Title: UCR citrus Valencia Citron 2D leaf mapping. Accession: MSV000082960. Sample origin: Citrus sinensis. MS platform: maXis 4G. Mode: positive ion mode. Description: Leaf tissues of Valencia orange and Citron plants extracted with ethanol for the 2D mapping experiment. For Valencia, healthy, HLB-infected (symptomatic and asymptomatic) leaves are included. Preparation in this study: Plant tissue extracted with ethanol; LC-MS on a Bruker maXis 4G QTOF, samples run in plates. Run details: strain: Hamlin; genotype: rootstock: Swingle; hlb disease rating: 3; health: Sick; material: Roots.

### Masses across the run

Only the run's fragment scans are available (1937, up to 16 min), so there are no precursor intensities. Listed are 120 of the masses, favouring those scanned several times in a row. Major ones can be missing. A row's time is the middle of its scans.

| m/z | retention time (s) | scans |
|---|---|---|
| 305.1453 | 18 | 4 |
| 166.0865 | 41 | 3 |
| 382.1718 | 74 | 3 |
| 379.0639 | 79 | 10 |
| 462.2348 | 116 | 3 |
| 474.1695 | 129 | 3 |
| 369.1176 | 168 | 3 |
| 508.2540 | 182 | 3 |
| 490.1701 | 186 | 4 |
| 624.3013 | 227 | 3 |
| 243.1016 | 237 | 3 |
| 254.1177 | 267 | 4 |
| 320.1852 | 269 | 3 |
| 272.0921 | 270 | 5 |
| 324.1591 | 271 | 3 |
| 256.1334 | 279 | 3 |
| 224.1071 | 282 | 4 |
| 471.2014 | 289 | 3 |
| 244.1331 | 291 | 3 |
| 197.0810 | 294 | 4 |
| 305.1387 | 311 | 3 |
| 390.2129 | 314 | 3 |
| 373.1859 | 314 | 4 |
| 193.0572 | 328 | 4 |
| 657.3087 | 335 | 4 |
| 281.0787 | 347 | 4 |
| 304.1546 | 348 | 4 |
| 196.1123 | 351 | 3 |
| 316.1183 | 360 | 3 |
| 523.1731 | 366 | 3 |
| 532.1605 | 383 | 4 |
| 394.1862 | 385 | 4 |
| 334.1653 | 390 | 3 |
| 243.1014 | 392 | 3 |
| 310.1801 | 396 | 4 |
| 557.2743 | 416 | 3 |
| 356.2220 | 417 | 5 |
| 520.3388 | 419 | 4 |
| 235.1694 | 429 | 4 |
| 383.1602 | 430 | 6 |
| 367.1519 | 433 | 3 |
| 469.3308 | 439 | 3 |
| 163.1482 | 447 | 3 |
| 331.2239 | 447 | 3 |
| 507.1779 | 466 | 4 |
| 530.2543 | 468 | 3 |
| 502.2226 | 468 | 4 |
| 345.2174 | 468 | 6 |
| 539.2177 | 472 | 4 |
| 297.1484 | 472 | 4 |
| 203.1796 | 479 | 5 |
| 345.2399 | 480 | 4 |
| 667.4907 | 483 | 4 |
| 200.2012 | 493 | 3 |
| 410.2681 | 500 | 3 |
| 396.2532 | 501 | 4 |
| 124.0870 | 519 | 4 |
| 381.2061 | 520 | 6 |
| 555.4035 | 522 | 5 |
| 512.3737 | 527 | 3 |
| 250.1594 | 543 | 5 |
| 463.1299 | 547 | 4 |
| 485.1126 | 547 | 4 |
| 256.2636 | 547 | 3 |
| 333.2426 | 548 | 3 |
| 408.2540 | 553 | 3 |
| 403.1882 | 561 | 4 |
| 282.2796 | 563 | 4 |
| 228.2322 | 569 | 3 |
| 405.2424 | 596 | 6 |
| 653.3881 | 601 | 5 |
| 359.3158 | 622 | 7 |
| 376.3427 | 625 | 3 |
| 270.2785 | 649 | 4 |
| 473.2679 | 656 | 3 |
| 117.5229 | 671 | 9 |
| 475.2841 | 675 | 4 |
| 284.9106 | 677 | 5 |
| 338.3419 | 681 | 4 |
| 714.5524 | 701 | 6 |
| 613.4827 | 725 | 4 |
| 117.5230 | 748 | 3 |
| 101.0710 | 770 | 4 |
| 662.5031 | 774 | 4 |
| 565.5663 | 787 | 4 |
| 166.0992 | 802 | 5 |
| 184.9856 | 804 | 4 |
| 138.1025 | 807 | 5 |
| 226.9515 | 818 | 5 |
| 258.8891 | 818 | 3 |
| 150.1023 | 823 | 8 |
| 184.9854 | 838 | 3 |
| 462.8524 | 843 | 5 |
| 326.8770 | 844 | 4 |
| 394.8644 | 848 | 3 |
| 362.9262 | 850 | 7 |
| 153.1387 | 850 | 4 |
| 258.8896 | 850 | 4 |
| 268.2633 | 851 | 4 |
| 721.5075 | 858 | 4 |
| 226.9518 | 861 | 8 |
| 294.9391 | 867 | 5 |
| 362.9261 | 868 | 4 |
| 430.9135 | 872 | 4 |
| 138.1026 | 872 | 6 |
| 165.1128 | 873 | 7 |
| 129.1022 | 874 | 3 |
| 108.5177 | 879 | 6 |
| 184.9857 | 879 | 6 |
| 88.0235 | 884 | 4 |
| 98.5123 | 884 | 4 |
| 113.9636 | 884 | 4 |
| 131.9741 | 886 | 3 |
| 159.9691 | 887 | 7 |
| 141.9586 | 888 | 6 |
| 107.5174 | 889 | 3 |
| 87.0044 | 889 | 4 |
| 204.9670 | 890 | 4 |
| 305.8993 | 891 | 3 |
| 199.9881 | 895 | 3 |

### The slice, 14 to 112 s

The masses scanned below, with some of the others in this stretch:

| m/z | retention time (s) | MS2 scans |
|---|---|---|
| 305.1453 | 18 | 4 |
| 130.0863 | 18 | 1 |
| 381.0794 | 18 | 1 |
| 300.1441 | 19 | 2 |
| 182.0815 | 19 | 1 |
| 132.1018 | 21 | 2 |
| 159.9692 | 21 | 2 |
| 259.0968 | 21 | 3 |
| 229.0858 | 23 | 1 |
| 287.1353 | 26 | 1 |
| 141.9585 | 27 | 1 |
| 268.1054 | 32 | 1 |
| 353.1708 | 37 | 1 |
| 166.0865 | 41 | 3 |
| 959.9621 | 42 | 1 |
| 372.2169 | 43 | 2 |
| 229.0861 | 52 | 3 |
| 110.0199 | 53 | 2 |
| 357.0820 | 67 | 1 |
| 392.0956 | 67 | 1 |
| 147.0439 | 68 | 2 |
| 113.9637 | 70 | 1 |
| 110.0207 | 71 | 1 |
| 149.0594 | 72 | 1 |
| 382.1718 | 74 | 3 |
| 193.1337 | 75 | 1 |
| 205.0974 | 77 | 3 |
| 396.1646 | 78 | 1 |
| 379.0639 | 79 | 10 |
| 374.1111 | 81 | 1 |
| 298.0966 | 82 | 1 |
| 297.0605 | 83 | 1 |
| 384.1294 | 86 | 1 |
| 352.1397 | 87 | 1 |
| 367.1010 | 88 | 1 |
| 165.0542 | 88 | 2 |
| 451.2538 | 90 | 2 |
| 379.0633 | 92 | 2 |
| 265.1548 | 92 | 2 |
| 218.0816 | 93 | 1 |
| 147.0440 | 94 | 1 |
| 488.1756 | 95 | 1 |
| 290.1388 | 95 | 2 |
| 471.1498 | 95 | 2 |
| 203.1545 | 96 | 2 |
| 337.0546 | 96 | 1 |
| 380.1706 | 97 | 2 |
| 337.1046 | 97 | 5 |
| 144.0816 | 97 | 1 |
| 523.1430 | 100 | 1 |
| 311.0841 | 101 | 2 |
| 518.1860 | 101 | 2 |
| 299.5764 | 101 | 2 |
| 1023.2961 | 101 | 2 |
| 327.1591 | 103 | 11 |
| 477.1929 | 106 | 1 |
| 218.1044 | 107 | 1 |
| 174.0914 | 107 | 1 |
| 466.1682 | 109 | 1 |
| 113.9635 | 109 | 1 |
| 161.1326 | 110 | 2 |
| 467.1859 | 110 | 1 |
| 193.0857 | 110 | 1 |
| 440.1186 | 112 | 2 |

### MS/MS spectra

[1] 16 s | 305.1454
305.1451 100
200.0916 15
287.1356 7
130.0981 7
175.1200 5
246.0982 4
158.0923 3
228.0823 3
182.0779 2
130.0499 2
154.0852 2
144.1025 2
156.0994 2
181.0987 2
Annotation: C11H20N4O6, [M+H]+: Nopaline or an isomer (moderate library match). C(=N)(N)NCCCC(NC(CCC(=O)O)C(=O)O)C(=O)O. (Organic acids and derivatives / Carboxylic acids and derivatives).
Peak assignments:
- 130.0499 = C5H8NO3+
- 130.0981 = C5H12N3O+
- 154.0852 = C8H12NO2+
- 158.0923 = C6H12N3O2+
- 182.0779 = C4H12N3O5+
- 200.0916 = C9H14NO4+
- 246.0982 = C10H16NO6+ loss of CH5N3
- 287.1356 = C11H19N4O5+ loss of H2O
- 305.1451 = precursor

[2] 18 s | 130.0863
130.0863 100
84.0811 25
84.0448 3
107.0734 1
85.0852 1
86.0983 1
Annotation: C6H12NO2+; most likely C6H11NO2 as [M+H]+. No structure assigned. Likely class: Carboxylic acids and derivatives.
Peak assignments:
- 84.0448 = C4H6NO+ loss of C2H6O
- 84.0811 = C5H10N+ loss of CH2O2
- 130.0863 = precursor
Structure candidates for C6H11NO2 [M+H]+, most likely first:
- Pipecolic acid, O=C(O)C1CCCCN1: 19%
- N-Methyl-L-proline, CN1CCCC1C(=O)O: 5%
- cycloleucine, NC1(C(=O)O)CCCC1: 3%
- none of these: 73%

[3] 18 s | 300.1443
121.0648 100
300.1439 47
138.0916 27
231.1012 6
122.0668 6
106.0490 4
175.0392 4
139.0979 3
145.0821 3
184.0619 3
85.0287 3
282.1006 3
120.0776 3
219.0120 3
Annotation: C14H22NO6+; most likely C14H21NO6 as [M+H]+. No structure assigned.
Peak assignments:
- 106.0490 = C3H8NO3+
- 121.0648 = C8H9O+
- 138.0916 = C8H12NO+
- 300.1439 = precursor
Structure candidates for C14H21NO6 [M+H]+, most likely first:
- NCCc1ccc(OC2OC(CO)C(O)C(O)C2O)cc1 (in silico): 15%
- none of these: 85%

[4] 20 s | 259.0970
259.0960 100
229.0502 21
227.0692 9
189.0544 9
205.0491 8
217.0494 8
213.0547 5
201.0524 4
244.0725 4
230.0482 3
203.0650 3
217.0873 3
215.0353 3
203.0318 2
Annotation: Composition C15H15O4+; not identified further. May be an in-source fragment.
Peak assignments:
- 189.0544 = C11H9O3+ loss of C4H6O
- 203.0318 = C11H7O4+ loss of C4H8
- 205.0491 = C11H9O4+ loss of C4H6
- 213.0547 = C13H9O3+ loss of C2H6O
- 215.0353 = C12H7O4+ loss of C3H8
- 217.0494 = C12H9O4+ loss of C3H6
- 217.0873 = C13H13O3+ loss of C2H2O
- 227.0692 = C14H11O3+ loss of CH4O
- 229.0502 = C13H9O4+ loss of C2H6
- 259.0960 = precursor

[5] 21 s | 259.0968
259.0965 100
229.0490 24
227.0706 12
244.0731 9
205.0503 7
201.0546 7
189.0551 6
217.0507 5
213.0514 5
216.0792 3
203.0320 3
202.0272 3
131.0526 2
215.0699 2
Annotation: Composition C15H15O4+; not identified further. May be an in-source fragment.
Peak assignments:
- 189.0551 = C11H9O3+ loss of C4H6O
- 201.0546 = C12H9O3+ loss of C3H6O
- 203.0320 = C11H7O4+ loss of C4H8
- 205.0503 = C11H9O4+ loss of C4H6
- 215.0699 = C13H11O3+ loss of C2H4O
- 217.0507 = C12H9O4+ loss of C3H6
- 227.0706 = C14H11O3+ loss of CH4O
- 229.0490 = C13H9O4+ loss of C2H6
- 259.0965 = precursor

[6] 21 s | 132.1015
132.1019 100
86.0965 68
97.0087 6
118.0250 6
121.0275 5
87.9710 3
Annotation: C6H14NO2+; most likely C6H13NO2 as [M+H]+. No structure assigned. Likely class: Carboxylic acids and derivatives.
Peak assignments:
- 86.0965 = C5H12N+ loss of CH2O2
- 132.1019 = precursor
Structure candidates for C6H13NO2 [M+H]+, most likely first:
- Leucine, CC(C)CC(N)C(=O)O: 37%
- none of these: 63%

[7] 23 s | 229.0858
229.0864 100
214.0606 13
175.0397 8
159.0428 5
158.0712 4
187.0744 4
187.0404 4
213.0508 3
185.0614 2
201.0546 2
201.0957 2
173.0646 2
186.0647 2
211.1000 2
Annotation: C14H13O3+; most likely C14H12O3 as [M+H]+. No structure assigned.
Peak assignments:
- 159.0428 = C10H7O2+ loss of C4H6O
- 175.0397 = C10H7O3+ loss of C4H6
- 187.0404 = C11H7O3+ loss of C3H6
- 187.0744 = C12H11O2+ loss of C2H2O
- 201.0546 = C12H9O3+ loss of C2H4
- 229.0864 = precursor
Structure candidates for C14H12O3 [M+H]+, most likely first:
- Seselin, CC1(C)C=Cc2c(ccc3ccc(=O)oc23)O1: 18%
- Xanthyletin, CC1(C)C=Cc2cc3ccc(=O)oc3cc2O1: 11%
- none of these: 71%

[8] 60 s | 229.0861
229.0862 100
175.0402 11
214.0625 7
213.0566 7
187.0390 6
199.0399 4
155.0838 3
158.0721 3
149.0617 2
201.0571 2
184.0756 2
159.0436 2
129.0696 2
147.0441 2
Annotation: Composition C14H13O3+; not identified further.
Peak assignments:
- 129.0696 = C10H9+
- 147.0441 = C9H7O2+ loss of C5H6O
- 159.0436 = C10H7O2+ loss of C4H6O
- 175.0402 = C10H7O3+ loss of C4H6
- 187.0390 = C11H7O3+ loss of C3H6
- 199.0399 = C12H7O3+ loss of C2H6
- 229.0862 = precursor
Structure candidates for C14H12O3 [M+H]+, most likely first:
- Seselin, CC1(C)C=Cc2c(ccc3ccc(=O)oc23)O1: 10%
- 2-prop-1-en-2-yl-2,3-dihydrofuro[2,3-g]chromen-6-one, C=C(C)C1Cc2cc3oc(=O)ccc3cc2O1: 6%
- angenomalin, C=C(C)C1Cc2c(ccc3ccc(=O)oc23)O1: 5%
- none of these: 79%

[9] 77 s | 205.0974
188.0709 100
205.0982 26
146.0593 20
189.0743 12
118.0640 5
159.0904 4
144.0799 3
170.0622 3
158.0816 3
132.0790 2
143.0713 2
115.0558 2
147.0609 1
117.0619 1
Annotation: [M+H]+, C11H12N2O2, NC(Cc1c[nH]c2ccccc12)C(=O)O, Tryptophan [level 2] Alternative with the same formula: O=C(O)CNCc1c[nH]c2ccccc12.
Peak assignments:
- 118.0640 = C8H8N+ loss of C3H5NO2
- 144.0799 = C10H10N+ loss of CH3NO2
- 146.0593 = C9H8NO+ loss of C2H5NO
- 159.0904 = C10H11N2+ loss of CH2O2
- 188.0709 = C11H10NO2+ loss of NH3
- 205.0982 = precursor

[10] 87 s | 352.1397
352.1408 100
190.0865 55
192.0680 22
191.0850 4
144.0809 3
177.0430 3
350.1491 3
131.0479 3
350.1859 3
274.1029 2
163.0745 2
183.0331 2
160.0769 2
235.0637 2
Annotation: C17H22NO7+; most likely C17H21NO7 as [M+H]+. No structure assigned.
Peak assignments:
- 131.0479 = C9H7O+
- 144.0809 = C10H10N+
- 163.0745 = C10H11O2+
- 190.0865 = C11H12NO2+
- 191.0850 = C15H11+
- 352.1408 = precursor
Structure candidates for C17H21NO7 [M+H]+, most likely first:
- Cn1c(=O)cc(COC2OC(CO)C(O)C(O)C2O)c2ccccc21 (in silico): 9%
- Cn1c(COC2OC(CO)C(O)C(O)C2O)cc(=O)c2ccccc21 (in silico): 8%
- none of these: 83%

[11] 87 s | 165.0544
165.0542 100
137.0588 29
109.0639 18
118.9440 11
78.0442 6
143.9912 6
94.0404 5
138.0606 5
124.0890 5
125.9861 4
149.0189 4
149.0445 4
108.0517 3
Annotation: Composition C9H9O3+; not identified further. This scan alone may not settle the call.
Peak assignments:
- 109.0639 = C7H9O+ loss of C2O2
- 137.0588 = C8H9O2+ loss of CO
- 165.0542 = precursor

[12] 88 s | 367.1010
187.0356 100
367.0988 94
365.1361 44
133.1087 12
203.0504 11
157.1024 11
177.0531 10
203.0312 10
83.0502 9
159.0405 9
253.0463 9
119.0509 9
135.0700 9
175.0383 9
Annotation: Best ion formula, uncertain: C15H20NaO9+. This scan alone may not settle the call.
Peak assignments:
- 83.0502 = C5H7O+
- 157.1024 = C12H13+
- 159.0405 = C8H8NaO2+
- 175.0383 = C10H7O3+
- 187.0356 = C9H8NaO3+
- 203.0312 = C9H8NaO4+
- 367.0988 = precursor

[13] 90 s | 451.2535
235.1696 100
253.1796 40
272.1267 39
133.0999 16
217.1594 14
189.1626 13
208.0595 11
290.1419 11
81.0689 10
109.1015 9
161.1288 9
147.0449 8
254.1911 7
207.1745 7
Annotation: Best ion formula, uncertain: C21H39O10+.
Peak assignments:
- 81.0689 = C6H9+
- 109.1015 = C8H13+
- 133.0999 = C10H13+
- 147.0449 = C9H7O2+
- 189.1626 = C14H21+
- 207.1745 = C14H23O+
- 217.1594 = C15H21O+
- 235.1696 = C15H23O2+
- 253.1796 = C15H25O3+
Structure candidates for C21H38O10 [M+H]+, most likely first:
- Atractyloside B, CC(C)(OC1OC(CO)C(O)C(O)C1O)C1CCC(O)(CO)C2CC(O)C(C)(O)C2C1: 9%
- CC(C)(O)C1CCC(O)(COC2OC(CO)C(O)C(O)C2O)C2CC(O)C(C)(O)C2C1: 3%
- none of these: 88%

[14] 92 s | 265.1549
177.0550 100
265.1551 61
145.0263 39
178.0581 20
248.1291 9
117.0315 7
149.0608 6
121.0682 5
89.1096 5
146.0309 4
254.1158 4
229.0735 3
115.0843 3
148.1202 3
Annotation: C14H21N2O3+; most likely C14H20N2O3 as [M+H]+. No structure assigned. This scan alone may not settle the call.
Peak assignments:
- 149.0608 = C9H9O2+
- 177.0550 = C10H9O3+ loss of C4H12N2
- 248.1291 = C14H18NO3+ loss of NH3
- 265.1551 = precursor
Structure candidates for C14H20N2O3 [M+H]+, most likely first:
- Feruloylputrescine, COc1cc(C=CC(=O)NCCCCN)ccc1O: 16%
- COc1ccc(C=CC(=O)NCCCCN)cc1O: 11%
- none of these: 73%

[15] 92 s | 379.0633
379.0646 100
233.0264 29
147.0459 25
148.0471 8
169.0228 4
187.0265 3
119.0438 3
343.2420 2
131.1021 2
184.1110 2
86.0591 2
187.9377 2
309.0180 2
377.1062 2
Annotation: Best ion formula, uncertain: C15H16NaO10+. This scan alone may not settle the call.

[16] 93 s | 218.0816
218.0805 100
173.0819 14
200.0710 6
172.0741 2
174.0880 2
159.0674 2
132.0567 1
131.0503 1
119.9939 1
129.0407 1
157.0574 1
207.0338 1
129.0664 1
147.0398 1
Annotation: Composition C12H12NO3+; not identified further. Likely class: Quinolines and derivatives.
Peak assignments:
- 131.0503 = C9H7O+ loss of C3H5NO2
- 172.0741 = C11H10NO+ loss of CH2O2
- 200.0710 = C12H10NO2+ loss of H2O
- 218.0805 = precursor

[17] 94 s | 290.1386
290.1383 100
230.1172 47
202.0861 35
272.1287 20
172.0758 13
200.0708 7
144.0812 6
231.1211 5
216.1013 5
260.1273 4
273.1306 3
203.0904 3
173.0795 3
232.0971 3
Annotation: Composition C16H20NO4+; not identified further. Likely class: Quinolines and derivatives.
Peak assignments:
- 144.0812 = C10H10N+
- 172.0758 = C11H10NO+
- 200.0708 = C12H10NO2+ loss of C4H10O2
- 202.0861 = C12H12NO2+ loss of C4H8O2
- 216.1013 = C13H14NO2+ loss of C3H6O2
- 230.1172 = C14H16NO2+ loss of C2H4O2
- 232.0971 = C13H14NO3+ loss of C3H6O
- 260.1273 = C15H18NO3+ loss of CH2O
- 272.1287 = C16H18NO3+ loss of H2O
- 290.1383 = precursor

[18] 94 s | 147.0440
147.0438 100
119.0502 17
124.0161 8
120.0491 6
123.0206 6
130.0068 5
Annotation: Composition C9H7O2+; not identified further.

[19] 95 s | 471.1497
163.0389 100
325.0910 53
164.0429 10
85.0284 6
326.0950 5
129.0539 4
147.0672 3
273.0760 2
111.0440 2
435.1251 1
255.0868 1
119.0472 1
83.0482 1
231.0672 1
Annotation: C21H27O12+; most likely C21H26O12 as [M+H]+. No structure assigned.
Peak assignments:
- 85.0284 = C4H5O2+
- 129.0539 = C6H9O3+
- 163.0389 = C9H7O3+
- 325.0910 = C15H17O8+
Structure candidates for C21H26O12 [M+H]+, most likely first:
- CC1OC(OCC2OC(Oc3ccc4ccc(=O)oc4c3)C(O)C(O)C2O)C(O)C(O)C1O: 43%
- CC1OC(OC2C(Oc3ccc4ccc(=O)oc4c3)OC(CO)C(O)C2O)C(O)C(O)C1O: 6%
- none of these: 51%

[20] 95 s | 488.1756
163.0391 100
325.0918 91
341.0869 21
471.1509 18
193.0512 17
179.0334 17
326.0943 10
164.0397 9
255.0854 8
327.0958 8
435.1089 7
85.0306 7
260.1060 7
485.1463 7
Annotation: Comes out with scan 19, and together they fit one molecule, C21H26O12, as [M+H]+ there and [M+NH4]+ here. That would make the ion C21H30NO12+.
Peak assignments:
- 163.0391 = C9H7O3+
- 179.0334 = C9H7O4+
- 255.0854 = C12H15O6+
- 260.1060 = C18H14NO+
- 325.0918 = C15H17O8+
- 341.0869 = C15H17O9+
- 471.1509 = C21H27O12+ loss of NH3
Structure candidates for C21H26O12 [M+NH4]+, most likely first:
- CC1OC(OCC2OC(Oc3ccc4ccc(=O)oc4c3)C(O)C(O)C2O)C(O)C(O)C1O: 52%
- none of these: 48%

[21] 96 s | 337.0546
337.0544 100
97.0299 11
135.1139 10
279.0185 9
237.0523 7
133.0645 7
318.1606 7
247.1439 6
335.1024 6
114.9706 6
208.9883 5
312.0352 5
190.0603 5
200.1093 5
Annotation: Composition C13H14NaO9+; not identified further. Another ion of the same compound would help confirm this.

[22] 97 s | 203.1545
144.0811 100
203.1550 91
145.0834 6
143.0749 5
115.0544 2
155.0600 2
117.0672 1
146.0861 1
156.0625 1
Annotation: Composition C13H19N2+; not identified further. Likely class: Indoles and derivatives.
Peak assignments:
- 144.0811 = C10H10N+ loss of C3H9N
- 203.1550 = precursor

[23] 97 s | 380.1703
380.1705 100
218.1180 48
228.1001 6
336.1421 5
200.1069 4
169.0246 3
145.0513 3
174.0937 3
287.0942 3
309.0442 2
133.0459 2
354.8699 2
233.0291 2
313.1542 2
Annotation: Best ion formula, uncertain: C19H26NO7+.
Peak assignments:
- 200.1069 = C13H14NO+
- 218.1180 = C13H16NO2+
- 228.1001 = C14H14NO2+
- 336.1421 = C17H22NO6+ loss of C2H4O
- 380.1705 = precursor

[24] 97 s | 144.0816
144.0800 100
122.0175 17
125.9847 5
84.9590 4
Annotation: Best ion formula, uncertain: C10H10N+. This scan alone may not settle the call.

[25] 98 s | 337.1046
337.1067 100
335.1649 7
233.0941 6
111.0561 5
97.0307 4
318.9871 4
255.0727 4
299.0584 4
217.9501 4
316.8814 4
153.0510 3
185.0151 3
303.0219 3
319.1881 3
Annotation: Best ion formula, uncertain: C18H18NaO5+. This scan alone may not settle the call.

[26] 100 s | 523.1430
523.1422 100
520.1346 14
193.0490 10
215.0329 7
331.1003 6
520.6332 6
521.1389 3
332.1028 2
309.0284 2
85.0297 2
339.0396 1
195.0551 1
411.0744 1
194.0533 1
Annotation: Composition C22H28NaO13+; not identified further.

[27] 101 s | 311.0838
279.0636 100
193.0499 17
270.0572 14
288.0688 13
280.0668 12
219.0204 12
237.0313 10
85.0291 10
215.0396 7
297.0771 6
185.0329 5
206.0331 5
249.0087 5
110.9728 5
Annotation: Likely metal adduct ion.

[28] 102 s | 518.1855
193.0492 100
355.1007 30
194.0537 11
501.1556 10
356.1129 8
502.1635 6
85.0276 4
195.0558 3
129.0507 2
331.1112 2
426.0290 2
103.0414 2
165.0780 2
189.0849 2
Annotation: C22H32NO13+; most likely C22H28O13 as [M+NH4]+. No structure assigned. Likely class: Coumarins and derivatives.
Peak assignments:
- 193.0492 = C10H9O4+
- 355.1007 = C16H19O9+
- 356.1129 = C19H18NO6+
- 501.1556 = C22H29O13+ loss of NH3
Structure candidates for C22H28O13 [M+NH4]+, most likely first:
- COc1cc2ccc(=O)oc2cc1OC1OC(COC2OC(C)C(O)C(O)C2O)C(O)C(O)C1O: 19%
- COc1cc2oc(=O)ccc2cc1OC1OC(COC2OC(C)C(O)C(O)C2O)C(O)C(O)C1O (in silico): 3%
- none of these: 78%

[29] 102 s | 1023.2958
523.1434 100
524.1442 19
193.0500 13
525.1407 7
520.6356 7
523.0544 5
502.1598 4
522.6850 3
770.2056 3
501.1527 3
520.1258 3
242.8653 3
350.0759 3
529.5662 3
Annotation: Elutes with scan 28, and together they fit one molecule, C22H28O13, as [M+NH4]+ there and [2M+Na]+ here. That would make the ion C44H56NaO26+.

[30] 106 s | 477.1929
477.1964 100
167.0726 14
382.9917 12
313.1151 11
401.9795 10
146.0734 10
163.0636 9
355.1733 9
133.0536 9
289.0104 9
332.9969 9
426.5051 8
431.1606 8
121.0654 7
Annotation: Best ion formula, uncertain: C19H34NaO12+. Another ion of the same compound would help confirm this.

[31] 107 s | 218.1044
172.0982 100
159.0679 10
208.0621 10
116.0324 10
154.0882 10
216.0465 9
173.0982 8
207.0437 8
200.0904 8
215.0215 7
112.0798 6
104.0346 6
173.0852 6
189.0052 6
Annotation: Best ion formula, uncertain: C9H16NO5+. Likely class: Carboxylic acids and derivatives.
Peak assignments:
- 104.0346 = C3H6NO3+
- 172.0982 = C8H14NO3+ loss of CH2O2
- 200.0904 = C9H14NO4+ loss of H2O
Structure candidates for C9H15NO5 [M+H]+, most likely first:
- 2-[(2-carboxyacetyl)amino]-4-methylpentanoic acid, CC(C)CC(NC(=O)CC(=O)O)C(=O)O (in silico): 11%
- none of these: 89%

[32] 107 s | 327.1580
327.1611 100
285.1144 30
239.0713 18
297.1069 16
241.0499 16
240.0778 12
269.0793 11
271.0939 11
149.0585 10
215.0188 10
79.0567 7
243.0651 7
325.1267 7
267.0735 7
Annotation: Best ion formula, uncertain: C20H23O4+.

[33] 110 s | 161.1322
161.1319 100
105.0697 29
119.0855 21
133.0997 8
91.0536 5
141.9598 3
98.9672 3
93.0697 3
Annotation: Composition C12H17+; not identified further.
Peak assignments:
- 91.0536 = C7H7+ loss of C5H10
- 93.0697 = C7H9+ loss of C5H8
- 105.0697 = C8H9+ loss of C4H8
- 119.0855 = C9H11+ loss of C3H6
- 133.0997 = C10H13+ loss of C2H4
- 161.1319 = precursor

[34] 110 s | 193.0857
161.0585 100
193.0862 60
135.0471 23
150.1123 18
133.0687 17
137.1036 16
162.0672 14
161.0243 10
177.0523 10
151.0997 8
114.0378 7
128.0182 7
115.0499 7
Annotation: C11H13O3+; most likely C11H12O3 as [M+H]+. No structure assigned.
Peak assignments:
- 161.0585 = C10H9O2+ loss of CH4O
- 193.0862 = precursor
Structure candidates for C11H12O3 [M+H]+, most likely first:
- methyl 4-methoxycinnamate, COC(=O)C=Cc1ccc(OC)cc1: 25%
- 5-hydroxy-4-methoxy-3,4-dihydro-2H-naphthalen-1-one, COC1CCC(=O)c2cccc(O)c21: 4%
- 5-methoxy-3-phenyloxolan-2-one, COC1CC(c2ccccc2)C(=O)O1: 4%
- none of these: 67%

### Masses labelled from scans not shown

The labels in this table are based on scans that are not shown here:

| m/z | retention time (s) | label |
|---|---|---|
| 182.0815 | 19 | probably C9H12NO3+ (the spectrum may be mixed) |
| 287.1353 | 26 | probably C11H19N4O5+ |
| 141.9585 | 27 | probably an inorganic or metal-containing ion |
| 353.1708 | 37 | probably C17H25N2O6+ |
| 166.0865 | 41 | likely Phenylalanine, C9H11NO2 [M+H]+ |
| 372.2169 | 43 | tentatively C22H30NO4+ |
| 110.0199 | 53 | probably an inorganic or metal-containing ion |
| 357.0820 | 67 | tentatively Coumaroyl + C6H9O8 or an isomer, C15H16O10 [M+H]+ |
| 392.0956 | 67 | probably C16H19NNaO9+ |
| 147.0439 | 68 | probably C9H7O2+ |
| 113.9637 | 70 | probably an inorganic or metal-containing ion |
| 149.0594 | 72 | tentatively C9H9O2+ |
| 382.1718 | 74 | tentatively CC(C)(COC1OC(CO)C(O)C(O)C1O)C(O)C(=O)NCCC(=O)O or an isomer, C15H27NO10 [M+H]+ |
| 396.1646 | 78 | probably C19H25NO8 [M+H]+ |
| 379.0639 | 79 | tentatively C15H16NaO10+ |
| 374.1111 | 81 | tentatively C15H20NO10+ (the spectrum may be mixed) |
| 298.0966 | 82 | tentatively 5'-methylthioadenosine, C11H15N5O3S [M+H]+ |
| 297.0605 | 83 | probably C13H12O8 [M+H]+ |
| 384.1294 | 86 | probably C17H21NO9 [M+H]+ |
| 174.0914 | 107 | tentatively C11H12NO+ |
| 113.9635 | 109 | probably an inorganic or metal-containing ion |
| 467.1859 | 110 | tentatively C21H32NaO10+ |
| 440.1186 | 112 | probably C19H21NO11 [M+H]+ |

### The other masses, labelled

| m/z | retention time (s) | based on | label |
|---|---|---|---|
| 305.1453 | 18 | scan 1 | tentatively Nopaline or an isomer, C11H20N4O6 [M+H]+ |
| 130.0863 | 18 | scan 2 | probably C6H11NO2 [M+H]+ |
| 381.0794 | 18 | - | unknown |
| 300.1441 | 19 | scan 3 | probably C14H21NO6 [M+H]+ |
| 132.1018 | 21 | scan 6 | probably C6H13NO2 [M+H]+ |
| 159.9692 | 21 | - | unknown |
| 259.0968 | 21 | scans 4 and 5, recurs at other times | C15H15O4+ (perhaps background, or a peak's tail) |
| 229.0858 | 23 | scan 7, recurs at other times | probably C14H12O3 [M+H]+ (perhaps background, or a peak's tail) |
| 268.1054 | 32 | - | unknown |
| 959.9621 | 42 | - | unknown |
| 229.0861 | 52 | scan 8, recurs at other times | C14H13O3+ (perhaps background, or a peak's tail) |
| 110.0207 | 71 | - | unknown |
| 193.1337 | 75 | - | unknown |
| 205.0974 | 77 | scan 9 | putatively Tryptophan or an isomer, C11H12N2O2 [M+H]+ |
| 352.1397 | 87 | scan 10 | probably C17H21NO7 [M+H]+ |
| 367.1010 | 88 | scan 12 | tentatively C15H20NaO9+ |
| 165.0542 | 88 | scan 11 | probably C9H9O3+ |
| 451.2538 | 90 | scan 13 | tentatively C21H39O10+ |
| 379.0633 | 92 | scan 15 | tentatively C15H16NaO10+ |
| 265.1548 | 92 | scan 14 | probably C14H20N2O3 [M+H]+ |
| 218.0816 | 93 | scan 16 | C12H12NO3+ |
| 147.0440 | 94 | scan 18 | probably C9H7O2+ |
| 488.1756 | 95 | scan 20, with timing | probably [M+NH4]+ of the molecule that gives 471.1498 (C21H26O12) |
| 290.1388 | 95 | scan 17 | C16H20NO4+ |
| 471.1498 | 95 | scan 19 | probably C21H26O12 [M+H]+ |
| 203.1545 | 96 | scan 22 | C13H19N2+ |
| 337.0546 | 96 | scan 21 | probably C13H14NaO9+ |
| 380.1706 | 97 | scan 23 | tentatively C19H26NO7+ |
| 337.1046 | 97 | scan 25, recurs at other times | tentatively C18H18NaO5+ (perhaps background, or a peak's tail) |
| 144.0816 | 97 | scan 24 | tentatively C10H10N+ |
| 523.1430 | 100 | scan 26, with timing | probably [M+Na]+ of the molecule that gives 518.1860 (C22H28O13) |
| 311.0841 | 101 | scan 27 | probably a metal adduct ion |
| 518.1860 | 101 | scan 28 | probably C22H28O13 [M+NH4]+ |
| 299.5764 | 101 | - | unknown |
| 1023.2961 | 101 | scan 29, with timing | probably [2M+Na]+ of the molecule that gives 518.1860 (C22H28O13) |
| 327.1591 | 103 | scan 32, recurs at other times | tentatively C20H23O4+ (perhaps background, or a peak's tail) |
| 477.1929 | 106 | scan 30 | tentatively C19H34NaO12+ |
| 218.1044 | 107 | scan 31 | tentatively C9H16NO5+ |
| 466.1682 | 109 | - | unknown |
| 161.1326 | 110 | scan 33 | C12H17+ |
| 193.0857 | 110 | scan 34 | probably C11H12O3 [M+H]+ |

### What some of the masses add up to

- At 95 s, 2 masses probably come from one molecule, C21H26O12: 471.1498 [M+H]+ and 488.1756 [M+NH4]+.
- At 101 s, 3 masses probably come from one molecule, C22H28O13: 518.1860 [M+NH4]+, 523.1430 [M+Na]+ and 1023.2961 [2M+Na]+.